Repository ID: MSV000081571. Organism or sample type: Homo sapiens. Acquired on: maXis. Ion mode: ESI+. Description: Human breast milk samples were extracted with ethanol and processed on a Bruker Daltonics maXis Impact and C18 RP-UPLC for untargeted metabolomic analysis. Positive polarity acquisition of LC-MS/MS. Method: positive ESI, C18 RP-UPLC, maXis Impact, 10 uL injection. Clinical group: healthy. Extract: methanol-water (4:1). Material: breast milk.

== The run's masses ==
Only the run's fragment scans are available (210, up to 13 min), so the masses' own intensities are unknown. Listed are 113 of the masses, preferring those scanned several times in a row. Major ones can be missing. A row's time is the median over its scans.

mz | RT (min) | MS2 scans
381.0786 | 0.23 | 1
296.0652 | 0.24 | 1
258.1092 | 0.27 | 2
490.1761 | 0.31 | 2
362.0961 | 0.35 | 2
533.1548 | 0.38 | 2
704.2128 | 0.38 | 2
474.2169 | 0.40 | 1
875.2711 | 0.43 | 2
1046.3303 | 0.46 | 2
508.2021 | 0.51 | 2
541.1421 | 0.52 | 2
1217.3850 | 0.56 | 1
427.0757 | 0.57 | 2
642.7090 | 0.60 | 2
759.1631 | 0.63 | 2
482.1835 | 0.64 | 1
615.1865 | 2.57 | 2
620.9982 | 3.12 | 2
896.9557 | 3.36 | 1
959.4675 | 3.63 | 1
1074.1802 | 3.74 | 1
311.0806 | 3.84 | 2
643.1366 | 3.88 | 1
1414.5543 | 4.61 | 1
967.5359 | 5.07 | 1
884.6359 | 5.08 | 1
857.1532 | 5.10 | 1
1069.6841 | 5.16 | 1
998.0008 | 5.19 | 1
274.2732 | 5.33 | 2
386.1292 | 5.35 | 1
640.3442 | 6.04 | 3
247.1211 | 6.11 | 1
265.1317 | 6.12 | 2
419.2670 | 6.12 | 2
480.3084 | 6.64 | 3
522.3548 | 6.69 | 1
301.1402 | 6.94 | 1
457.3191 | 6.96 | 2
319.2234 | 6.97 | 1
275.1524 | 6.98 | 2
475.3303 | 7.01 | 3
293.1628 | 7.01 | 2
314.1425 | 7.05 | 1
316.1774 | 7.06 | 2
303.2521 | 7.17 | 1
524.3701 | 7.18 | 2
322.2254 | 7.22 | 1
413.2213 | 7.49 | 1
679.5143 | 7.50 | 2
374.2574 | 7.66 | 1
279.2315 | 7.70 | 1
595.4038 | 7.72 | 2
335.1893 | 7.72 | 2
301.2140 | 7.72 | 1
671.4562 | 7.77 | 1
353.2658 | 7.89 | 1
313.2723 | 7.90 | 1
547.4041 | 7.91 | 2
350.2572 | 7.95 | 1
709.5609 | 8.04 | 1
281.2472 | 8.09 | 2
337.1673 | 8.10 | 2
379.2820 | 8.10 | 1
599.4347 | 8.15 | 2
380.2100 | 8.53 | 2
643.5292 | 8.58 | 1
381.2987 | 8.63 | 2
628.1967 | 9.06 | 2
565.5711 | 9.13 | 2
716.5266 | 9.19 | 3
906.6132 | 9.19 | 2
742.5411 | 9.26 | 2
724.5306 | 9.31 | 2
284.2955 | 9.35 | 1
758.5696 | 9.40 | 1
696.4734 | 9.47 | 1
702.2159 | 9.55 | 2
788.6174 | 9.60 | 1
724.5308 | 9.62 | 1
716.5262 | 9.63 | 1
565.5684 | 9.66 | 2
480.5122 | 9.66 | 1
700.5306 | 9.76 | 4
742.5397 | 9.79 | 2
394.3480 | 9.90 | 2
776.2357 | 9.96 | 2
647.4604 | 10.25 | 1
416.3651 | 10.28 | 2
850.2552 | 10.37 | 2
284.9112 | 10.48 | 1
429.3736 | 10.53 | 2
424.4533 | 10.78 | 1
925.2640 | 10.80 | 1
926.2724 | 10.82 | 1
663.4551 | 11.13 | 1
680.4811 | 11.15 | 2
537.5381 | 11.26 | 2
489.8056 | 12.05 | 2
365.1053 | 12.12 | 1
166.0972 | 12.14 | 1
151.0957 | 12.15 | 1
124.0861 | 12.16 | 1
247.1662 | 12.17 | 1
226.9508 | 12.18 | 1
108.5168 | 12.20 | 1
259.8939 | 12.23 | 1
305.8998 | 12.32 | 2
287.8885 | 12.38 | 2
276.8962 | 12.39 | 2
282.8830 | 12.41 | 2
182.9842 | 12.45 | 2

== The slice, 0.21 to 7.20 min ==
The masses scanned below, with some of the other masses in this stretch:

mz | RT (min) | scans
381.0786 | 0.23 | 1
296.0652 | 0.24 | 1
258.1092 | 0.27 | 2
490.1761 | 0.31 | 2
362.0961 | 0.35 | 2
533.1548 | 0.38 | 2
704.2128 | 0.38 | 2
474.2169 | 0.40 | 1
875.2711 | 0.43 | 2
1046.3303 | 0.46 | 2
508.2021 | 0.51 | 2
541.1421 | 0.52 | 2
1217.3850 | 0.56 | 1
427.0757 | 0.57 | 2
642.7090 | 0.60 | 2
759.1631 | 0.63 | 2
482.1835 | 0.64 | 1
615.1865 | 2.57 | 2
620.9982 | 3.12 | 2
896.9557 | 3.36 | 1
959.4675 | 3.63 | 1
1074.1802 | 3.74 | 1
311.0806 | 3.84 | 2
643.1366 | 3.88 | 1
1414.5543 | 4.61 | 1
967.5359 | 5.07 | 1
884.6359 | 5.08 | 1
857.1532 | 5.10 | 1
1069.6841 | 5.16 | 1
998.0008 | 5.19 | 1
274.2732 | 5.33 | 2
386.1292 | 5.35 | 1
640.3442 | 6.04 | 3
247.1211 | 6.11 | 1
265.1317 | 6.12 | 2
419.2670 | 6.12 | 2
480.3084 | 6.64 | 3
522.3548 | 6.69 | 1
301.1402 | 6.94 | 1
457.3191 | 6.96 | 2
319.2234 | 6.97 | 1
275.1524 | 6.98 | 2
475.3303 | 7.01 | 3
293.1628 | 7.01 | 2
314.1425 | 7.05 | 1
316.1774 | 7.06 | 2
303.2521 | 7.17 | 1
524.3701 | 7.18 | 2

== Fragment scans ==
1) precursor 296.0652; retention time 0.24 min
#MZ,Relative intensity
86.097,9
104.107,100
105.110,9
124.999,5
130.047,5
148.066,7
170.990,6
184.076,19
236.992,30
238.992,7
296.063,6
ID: [M+K]+ of C8H20NO6P, probably Glycero-3-phosphocholine, C[N+](C)(C)CCOP(=O)([O-])OCC(O)CO. Class: Glycerophospholipids.
Possible structures for C8H20NO6P [M+K]+ (probability):
  84% Glycero-3-phosphocholine, C[N+](C)(C)CCOP(=O)([O-])OCC(O)CO
  16% something else
Peaks:
  m/z 86.097 C5H12N+
  m/z 104.107 C5H14NO+ choline
  m/z 236.992 C5H11KO6P+ from *CCOP(=O)([O-])OCC(O)CO
  m/z 296.063 C8H20KNO6P+ (precursor)

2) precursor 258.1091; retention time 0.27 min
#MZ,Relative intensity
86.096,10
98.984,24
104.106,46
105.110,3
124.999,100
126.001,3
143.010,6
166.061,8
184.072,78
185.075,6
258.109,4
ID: Appears at about the same time as scan 1, and the two masses fit one molecule, C8H20NO6P, as [M+K]+ there and [M+H]+ here. The ion is then C8H21NO6P+.

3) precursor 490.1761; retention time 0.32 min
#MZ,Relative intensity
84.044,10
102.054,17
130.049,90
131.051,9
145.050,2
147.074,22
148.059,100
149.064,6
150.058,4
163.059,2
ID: Likely magnesium adduct ion: MgC17H30N4O11+.

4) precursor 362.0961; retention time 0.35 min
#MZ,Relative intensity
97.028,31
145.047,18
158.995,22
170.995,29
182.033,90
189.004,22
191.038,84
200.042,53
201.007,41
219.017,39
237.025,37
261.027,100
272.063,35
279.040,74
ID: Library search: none. Formula: undetermined. Precursor loses C6H12O6 to 182.033. By mass alone: 97.028 C5H5O2+.

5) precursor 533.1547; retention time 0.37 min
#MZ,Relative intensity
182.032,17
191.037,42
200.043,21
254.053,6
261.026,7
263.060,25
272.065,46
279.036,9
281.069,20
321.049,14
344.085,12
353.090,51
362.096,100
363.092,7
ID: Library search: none. Candidate ion formulas, none certain: C20H29N4O11S+ 0.15. Precursor loses C6H12O6 to 353.090.

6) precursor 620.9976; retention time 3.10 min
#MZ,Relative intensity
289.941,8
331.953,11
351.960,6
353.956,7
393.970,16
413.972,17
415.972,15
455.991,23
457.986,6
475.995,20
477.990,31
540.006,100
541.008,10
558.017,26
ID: Reads as inorganic or metal-containing ion.

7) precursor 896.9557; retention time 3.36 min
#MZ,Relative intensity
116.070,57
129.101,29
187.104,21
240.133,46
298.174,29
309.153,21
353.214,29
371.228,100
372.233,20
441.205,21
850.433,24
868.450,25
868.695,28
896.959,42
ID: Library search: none. Formula: undetermined. By mass alone: 116.070 C5H10NO2+.

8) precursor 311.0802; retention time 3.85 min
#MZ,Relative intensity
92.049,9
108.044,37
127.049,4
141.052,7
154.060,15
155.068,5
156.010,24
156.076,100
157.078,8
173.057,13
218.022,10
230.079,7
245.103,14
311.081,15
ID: [M+H]+ of C12H14N4O4S, probably Sulfadimethoxine, COc1cc(NS(=O)(=O)c2ccc(N)cc2)nc(OC)n1.

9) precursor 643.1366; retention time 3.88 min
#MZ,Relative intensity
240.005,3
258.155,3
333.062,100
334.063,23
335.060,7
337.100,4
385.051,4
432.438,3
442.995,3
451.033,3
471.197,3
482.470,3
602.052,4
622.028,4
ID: Elutes with scan 8, and together they fit one molecule, C12H14N4O4S, as [M+H]+ there and [2M+Na]+ here. That would make the ion C24H28N8NaO8S2+.

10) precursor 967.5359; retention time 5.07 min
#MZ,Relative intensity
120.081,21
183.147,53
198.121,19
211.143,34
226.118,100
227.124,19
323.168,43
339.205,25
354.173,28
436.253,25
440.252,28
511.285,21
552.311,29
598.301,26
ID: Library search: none. Formula: undetermined. By mass alone: 120.081 C8H10N+. Often a marker: 120.081 (phenylalanine immonium); isomers are possible.

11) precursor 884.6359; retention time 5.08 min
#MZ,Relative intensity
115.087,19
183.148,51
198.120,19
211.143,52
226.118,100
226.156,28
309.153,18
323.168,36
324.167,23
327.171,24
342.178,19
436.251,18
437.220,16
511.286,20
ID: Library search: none. Formula: undetermined. By mass alone: 115.087 C5H11N2O+.

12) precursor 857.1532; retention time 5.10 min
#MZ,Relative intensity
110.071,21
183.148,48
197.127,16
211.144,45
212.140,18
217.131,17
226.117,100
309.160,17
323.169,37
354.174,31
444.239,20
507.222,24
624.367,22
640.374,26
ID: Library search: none. Formula: undetermined. By mass alone: 110.071 C5H8N3+. Often a marker: 110.071 (histidine immonium); isomers are possible.

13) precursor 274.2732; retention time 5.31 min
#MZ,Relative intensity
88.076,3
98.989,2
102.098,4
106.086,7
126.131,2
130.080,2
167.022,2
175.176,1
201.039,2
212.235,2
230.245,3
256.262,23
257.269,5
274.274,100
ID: Best ion formula, uncertain: C16H36NO2+.

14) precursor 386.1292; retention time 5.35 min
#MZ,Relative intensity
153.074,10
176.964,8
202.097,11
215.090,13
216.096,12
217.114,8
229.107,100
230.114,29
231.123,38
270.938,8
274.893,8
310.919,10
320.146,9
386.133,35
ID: Best ion formula, uncertain: C18H20N5O3S+.

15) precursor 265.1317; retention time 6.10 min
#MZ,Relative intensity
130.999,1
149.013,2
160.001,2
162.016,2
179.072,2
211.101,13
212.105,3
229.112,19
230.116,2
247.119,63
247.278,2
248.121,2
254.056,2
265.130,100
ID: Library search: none. Candidate ion formulas, none certain: C10H22N2O4P+ 0.44. Precursor loses 3 H2O to 211.101.

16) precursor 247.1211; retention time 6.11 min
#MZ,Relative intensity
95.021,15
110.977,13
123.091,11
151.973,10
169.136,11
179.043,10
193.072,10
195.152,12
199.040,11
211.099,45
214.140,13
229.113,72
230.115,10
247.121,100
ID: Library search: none. Formula: undetermined. Precursor loses 2 H2O to 211.099. By mass alone: 123.091 C7H11N2+.

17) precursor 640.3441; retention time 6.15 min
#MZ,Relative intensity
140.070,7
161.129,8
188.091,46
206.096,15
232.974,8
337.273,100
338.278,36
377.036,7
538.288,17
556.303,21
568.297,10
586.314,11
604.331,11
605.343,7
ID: Tentatively CCCCCC=CCC=CCCCCCCCC(=O)OCC(O)COP(=O)(O)OCCNCC1(O)OCC(O)C(O)C1O or a related isomer (C29H54NO12P, [M+H]+). Class: Glycerophospholipids.
Possible structures for C29H54NO12P [M+H]+ (probability):
  44% CCCCCC=CCC=CCCCCCCCC(=O)OCC(O)COP(=O)(O)OCCNCC1(O)OCC(O)C(O)C1O
  27% CCCCCC=CCC=CCCCCCCCC(=O)OC(CO)COP(=O)(O)OCCNCC1(O)OCC(O)C(O)C1O
  6% Hexosyl LPE 18:2, CCCCCC=CCC=CCCCCCCCC(=O)OC(CO)COP(=O)(O)OCCNC1OC(CO)C(O)C(O)C1O
  23% something else
Peaks:
  m/z 140.070 C7H10NO2+
  m/z 188.091 C8H14NO4+
  m/z 206.096 C15H12N+
  m/z 337.273 C21H37O3+
  m/z 556.303 C28H47NO8P+
  m/z 586.314 C29H49NO9P+ loss of 3 H2O

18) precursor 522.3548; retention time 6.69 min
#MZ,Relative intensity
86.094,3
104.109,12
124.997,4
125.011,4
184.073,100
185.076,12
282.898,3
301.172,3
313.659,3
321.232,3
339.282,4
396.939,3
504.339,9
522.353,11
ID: Ion formula C26H53NO7P+; adduct and structure open. Class: Glycerophospholipids. This scan alone may not settle the call.
Peaks:
  m/z 184.073 C5H15NO4P+
  m/z 522.353 C26H53NO7P+ (precursor)

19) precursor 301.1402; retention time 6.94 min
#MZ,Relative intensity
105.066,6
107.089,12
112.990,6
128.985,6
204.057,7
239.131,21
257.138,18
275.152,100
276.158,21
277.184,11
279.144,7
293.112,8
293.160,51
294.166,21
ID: Ion formula C16H22NaO4+; adduct and structure open. Another ion of the same compound would help confirm this. Some main peaks are unassigned, so the spectrum may be mixed.

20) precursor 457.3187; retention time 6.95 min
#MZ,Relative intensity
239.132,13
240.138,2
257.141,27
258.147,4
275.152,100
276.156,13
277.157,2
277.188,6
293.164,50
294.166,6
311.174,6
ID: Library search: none. Candidate ion formulas, none certain: C24H46N2O4P+ 0.57. The first would be C24H45N2O4P as [M+H]+. If C24H46N2O4P+: fragment formulas: 293.164 C12H26N2O4P+, 275.152 C12H24N2O3P+.

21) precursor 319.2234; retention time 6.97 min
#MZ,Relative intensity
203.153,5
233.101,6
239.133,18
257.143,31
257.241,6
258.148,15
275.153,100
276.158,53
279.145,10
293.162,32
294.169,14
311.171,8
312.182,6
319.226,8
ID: Ion formula C18H32NaO3+; adduct and structure open. Another ion of the same compound would help confirm this. Some main peaks are unassigned, so the spectrum may be mixed.

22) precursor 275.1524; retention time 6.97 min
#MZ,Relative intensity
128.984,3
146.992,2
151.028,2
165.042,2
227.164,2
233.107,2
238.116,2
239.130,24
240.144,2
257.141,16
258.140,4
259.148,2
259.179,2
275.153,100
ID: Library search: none. Candidate ion formulas, none certain: C13H24ClN2O2+ 0.09. Precursor loses H2O to 257.141, 2 H2O to 239.130.

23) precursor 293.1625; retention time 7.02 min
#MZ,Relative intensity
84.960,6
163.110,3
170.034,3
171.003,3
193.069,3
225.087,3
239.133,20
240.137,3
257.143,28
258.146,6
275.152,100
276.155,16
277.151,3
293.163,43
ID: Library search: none. Formula: undetermined. Precursor loses H2O to 275.152, 2 H2O to 257.143.

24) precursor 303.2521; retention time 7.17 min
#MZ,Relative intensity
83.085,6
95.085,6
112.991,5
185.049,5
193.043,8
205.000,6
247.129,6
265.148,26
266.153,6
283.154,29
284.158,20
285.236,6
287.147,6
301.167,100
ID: Best ion formula, uncertain: C17H35O4+. This scan alone may not settle the call. Some main peaks are unassigned, so the spectrum may be mixed.

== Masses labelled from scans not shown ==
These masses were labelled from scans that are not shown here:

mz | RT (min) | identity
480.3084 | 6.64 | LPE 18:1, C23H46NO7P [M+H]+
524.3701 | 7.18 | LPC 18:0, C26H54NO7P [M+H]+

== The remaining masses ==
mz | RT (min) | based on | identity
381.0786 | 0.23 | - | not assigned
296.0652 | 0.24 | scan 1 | likely Glycero-3-phosphocholine, C8H20NO6P [M+K]+
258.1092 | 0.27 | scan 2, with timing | probably [M+H]+ of the molecule that gives 296.0652 (likely Glycero-3-phosphocholine)
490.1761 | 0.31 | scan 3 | probably a magnesium adduct ion
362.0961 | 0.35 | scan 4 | not assigned
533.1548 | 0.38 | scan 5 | not assigned
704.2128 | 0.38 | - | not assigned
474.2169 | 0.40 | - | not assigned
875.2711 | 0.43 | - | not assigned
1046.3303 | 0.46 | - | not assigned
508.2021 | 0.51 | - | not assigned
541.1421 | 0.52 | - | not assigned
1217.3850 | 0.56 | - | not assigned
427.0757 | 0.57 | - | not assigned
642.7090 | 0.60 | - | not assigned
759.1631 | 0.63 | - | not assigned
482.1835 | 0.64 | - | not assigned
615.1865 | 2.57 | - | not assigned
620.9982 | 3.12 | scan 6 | probably an inorganic or metal-containing ion
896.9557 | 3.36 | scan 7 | not assigned
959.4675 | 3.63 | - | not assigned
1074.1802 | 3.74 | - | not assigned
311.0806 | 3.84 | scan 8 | likely Sulfadimethoxine, C12H14N4O4S [M+H]+, often an added standard
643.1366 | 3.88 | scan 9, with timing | probably [2M+Na]+ of the molecule that gives 311.0806 (likely Sulfadimethoxine), often an added standard
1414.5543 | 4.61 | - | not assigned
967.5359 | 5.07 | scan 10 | not assigned
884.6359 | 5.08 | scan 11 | not assigned
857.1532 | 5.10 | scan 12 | not assigned
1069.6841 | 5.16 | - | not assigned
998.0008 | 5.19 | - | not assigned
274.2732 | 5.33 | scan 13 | tentatively C16H36NO2+
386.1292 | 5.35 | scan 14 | tentatively C18H20N5O3S+
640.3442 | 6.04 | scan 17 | tentatively CCCCCC=CCC=CCCCCCCCC(=O)OCC(O)COP(=O)(O)OCCNCC1(O)OCC(O)C(O)C1O or an isomer, C29H54NO12P [M+H]+
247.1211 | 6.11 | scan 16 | not assigned
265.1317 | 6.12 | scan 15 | not assigned
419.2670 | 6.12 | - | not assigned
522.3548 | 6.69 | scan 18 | probably C26H53NO7P+
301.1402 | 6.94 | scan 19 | probably C16H22NaO4+ (the spectrum may be mixed)
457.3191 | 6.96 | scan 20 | not assigned
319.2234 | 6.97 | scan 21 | probably C18H32NaO3+ (the spectrum may be mixed)
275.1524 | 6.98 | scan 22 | not assigned
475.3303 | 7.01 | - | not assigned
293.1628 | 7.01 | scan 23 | not assigned
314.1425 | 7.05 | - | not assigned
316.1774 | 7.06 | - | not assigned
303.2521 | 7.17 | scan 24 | tentatively C17H35O4+ (the spectrum may be mixed)

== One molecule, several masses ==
- At 0.24 min, 2 masses probably come from one molecule, likely Glycero-3-phosphocholine (C8H20NO6P): 296.0652 [M+K]+ and 258.1092 [M+H]+.
- At 3.84 min, 2 masses probably come from one molecule, likely Sulfadimethoxine (C12H14N4O4S), often an added standard: 311.0806 [M+H]+ and 643.1366 [2M+Na]+.